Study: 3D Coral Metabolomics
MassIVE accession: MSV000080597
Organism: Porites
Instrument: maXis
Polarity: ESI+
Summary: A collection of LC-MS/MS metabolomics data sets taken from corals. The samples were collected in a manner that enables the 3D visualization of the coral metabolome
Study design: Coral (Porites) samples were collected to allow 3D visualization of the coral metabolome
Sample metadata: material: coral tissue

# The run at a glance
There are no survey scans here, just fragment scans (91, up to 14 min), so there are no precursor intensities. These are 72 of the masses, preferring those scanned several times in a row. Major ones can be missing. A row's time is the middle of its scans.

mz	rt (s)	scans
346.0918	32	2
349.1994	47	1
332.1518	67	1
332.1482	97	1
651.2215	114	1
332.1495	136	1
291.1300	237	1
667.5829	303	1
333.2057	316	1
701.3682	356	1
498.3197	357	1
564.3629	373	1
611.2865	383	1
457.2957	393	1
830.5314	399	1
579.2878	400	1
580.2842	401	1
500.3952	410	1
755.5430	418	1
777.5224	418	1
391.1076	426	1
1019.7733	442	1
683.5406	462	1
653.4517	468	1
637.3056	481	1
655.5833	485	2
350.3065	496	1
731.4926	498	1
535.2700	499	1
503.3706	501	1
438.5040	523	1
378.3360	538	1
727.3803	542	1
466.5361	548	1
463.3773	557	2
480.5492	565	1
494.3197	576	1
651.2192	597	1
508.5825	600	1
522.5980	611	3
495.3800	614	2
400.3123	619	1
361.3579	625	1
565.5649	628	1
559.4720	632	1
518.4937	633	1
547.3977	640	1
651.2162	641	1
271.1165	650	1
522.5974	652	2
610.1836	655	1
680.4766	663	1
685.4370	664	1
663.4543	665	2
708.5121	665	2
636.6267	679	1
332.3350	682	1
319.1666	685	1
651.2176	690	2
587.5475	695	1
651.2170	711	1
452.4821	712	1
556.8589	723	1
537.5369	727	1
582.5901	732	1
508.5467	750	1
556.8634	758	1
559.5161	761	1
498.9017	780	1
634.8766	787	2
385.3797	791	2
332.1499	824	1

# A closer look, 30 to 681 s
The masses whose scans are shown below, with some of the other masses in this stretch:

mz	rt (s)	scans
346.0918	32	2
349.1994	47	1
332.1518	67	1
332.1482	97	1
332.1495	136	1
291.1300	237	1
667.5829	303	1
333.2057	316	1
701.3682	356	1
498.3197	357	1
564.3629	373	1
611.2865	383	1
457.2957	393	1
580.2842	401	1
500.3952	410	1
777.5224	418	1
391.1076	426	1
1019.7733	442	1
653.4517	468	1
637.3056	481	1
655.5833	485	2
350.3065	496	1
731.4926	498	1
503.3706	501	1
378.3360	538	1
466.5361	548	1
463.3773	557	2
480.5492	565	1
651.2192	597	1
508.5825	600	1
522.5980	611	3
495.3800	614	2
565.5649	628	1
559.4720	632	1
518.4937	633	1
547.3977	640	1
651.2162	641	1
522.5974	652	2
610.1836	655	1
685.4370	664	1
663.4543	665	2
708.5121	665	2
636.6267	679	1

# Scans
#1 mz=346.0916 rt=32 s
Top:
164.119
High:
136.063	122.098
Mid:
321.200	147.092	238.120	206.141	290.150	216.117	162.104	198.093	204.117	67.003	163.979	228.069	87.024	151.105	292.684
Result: By mass alone: 122.098 C8H12N+. No confident formula. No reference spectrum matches.

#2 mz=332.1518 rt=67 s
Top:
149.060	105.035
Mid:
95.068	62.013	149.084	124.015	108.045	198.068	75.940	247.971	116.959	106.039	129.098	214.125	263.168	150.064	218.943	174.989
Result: [M+NH4]+ of C18H18O5, probably Diethylene glycol dibenzoate, O=C(OCCOCCOC(=O)c1ccccc1)c1ccccc1. A better scan would help confirm this. Confidence 0.76.
Fragment ions:
  149.060 C9H9O2+ (*CCOC(=O)c1ccccc1)
Structure candidates for C18H18O5 [M+NH4]+, most likely first:
  Diethylene glycol dibenzoate, O=C(OCCOCCOC(=O)c1ccccc1)c1ccccc1: 0.76
  none of these: 0.24

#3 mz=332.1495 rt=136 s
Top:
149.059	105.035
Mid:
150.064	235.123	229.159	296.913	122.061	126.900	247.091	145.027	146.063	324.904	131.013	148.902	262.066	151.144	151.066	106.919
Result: Ion formula C18H22NO5+; adduct and structure open. Confidence 0.96.
Fragment ions:
  229.159 C16H21O+
  149.059 C9H9O2+
  145.027 C9H5O2+
  122.061 C7H8NO+
  105.035 C7H5O+

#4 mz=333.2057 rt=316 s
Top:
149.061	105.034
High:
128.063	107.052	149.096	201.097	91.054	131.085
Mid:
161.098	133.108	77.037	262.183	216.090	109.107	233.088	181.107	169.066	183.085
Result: Likely formula C20H28O4 ([M+H]+, ion C20H29O4+). Confidence 0.77.
Fragment ions:
  169.066 C12H9O+
  149.096 C10H13O+
  149.061 C9H9O2+
  131.085 C10H11+
  105.034 C7H5O+
  91.054 C7H7+
  77.037 C6H5+

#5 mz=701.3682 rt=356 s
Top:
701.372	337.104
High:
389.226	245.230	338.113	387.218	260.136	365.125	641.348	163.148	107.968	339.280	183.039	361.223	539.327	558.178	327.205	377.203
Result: Mass differences fit C2H4O2 to 641.348. By mass alone: 163.148 C12H19+. No confident formula. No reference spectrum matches.

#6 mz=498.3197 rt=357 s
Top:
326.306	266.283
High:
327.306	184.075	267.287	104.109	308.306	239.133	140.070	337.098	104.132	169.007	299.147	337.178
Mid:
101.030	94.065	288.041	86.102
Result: By mass alone: 94.065 C6H8N+. Candidate ion formulas, none certain: C23H49NO8P+, score 0.23. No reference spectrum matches.

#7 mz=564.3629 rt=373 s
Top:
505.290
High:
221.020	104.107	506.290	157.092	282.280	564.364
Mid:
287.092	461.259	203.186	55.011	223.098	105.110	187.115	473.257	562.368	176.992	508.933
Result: Mass differences fit C3H9N to 505.290. By mass alone: 104.107 C5H14NO+. Often a marker: 104.107 (choline); isomers are possible. No confident formula. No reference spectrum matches.

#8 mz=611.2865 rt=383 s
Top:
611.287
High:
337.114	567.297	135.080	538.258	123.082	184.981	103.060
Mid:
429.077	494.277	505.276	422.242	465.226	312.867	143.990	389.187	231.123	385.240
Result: Best ion formula, uncertain: C35H39N4O6+. A better scan would help confirm this. Confidence 0.71.
Fragment ions:
  611.287 C35H39N4O6+ (precursor)
  567.297 C34H39N4O4+
  538.258 C34H36NO5+
  422.242 C25H32N3O3+
  337.114 C14H17N4O6+
  135.080 C9H11O+

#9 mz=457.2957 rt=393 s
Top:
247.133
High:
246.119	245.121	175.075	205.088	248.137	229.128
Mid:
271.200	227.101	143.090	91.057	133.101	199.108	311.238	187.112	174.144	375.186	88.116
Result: Best ion formula, uncertain: C28H41O5+. A better scan would help confirm this. Much of the strong signal is not assigned to this ion.

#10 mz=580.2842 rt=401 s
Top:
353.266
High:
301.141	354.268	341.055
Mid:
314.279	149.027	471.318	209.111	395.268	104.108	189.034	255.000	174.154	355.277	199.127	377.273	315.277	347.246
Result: By mass alone: 104.108 C5H14NO+. No confident formula. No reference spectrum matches.

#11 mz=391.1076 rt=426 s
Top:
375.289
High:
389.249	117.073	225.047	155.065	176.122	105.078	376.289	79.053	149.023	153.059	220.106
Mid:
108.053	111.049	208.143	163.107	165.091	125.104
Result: By mass alone: 163.107 C6H15N2O3+. No confident formula. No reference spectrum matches.

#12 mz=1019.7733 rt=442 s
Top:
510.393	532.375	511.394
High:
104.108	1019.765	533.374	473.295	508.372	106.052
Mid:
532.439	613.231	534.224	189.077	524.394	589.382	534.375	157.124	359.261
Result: Best ion formula, uncertain: C52H113N2O12P2+. This ion alone may not settle the call.

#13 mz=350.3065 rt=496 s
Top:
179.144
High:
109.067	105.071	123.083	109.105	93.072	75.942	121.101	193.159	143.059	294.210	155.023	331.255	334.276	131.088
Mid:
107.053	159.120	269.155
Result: Best ion formula, uncertain: C22H40NO2+. Much of the strong signal is not assigned to this ion.

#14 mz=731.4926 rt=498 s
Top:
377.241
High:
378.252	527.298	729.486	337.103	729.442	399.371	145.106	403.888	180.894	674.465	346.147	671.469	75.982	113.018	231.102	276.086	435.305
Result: Mass differences fit C2H4O2 to 671.469. No confident formula. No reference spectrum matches.

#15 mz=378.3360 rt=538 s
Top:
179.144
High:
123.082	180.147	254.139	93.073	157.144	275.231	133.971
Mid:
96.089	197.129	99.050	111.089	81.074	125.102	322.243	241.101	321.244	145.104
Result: Best ion formula, uncertain: C24H44NO2+. Much of the strong signal is not assigned to this ion.

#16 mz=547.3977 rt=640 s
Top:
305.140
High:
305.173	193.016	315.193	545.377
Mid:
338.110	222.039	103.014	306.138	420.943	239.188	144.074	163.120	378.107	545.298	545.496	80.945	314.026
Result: Likely formula C33H54O6 ([M+H]+, ion C33H55O6+). Much of the strong signal is not assigned to this ion.

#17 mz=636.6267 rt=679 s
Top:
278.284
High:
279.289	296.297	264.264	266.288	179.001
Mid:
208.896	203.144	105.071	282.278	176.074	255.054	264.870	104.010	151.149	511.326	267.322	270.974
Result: Likely the lipid Cer 41:1;O2 (C41H81NO3, [M+H]+). Much of the strong signal is not assigned to this ion.

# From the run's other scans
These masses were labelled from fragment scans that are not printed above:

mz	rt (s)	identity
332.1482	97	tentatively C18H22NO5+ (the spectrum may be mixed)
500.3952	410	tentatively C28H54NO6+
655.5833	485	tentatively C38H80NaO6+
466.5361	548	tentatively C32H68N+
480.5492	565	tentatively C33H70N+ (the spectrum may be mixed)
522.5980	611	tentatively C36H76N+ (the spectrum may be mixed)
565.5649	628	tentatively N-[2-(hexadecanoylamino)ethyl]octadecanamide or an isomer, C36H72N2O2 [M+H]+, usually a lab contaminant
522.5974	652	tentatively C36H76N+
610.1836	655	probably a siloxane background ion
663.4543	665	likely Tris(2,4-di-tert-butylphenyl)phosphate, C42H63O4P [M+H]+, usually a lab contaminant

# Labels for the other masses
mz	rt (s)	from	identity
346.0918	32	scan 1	not assigned
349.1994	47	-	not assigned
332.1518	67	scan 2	likely Diethylene glycol dibenzoate, C18H18O5 [M+NH4]+, usually a lab contaminant
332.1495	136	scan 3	C18H22NO5+
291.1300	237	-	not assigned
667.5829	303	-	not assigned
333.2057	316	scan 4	probably C20H28O4 [M+H]+
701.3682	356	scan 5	not assigned
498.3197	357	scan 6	not assigned
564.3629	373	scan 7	not assigned
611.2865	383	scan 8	tentatively C35H39N4O6+
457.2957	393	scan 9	tentatively C28H41O5+ (the spectrum may be mixed)
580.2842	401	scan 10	not assigned
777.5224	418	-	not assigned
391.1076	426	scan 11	not assigned
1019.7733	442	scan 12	tentatively C52H113N2O12P2+
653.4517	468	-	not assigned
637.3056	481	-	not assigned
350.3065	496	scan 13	tentatively C22H40NO2+ (the spectrum may be mixed)
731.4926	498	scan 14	not assigned
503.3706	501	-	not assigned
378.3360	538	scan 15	tentatively C24H44NO2+ (the spectrum may be mixed)
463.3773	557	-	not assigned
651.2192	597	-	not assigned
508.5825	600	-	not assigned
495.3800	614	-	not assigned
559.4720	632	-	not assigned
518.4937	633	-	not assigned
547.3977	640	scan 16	probably C33H54O6 [M+H]+ (the spectrum may be mixed)
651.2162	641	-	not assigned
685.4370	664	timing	probably [M+Na]+ of the molecule that gives 663.4543 (likely Tris(2,4-di-tert-butylphenyl)phosphate), usually a lab contaminant
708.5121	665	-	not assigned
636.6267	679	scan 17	likely Cer 41:1;O2, C41H81NO3 [M+H]+ (the spectrum may be mixed)

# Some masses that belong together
- At 665 s, 2 masses probably come from one molecule, likely Tris(2,4-di-tert-butylphenyl)phosphate (C42H63O4P), usually a lab contaminant: 663.4543 [M+H]+ and 685.4370 [M+Na]+.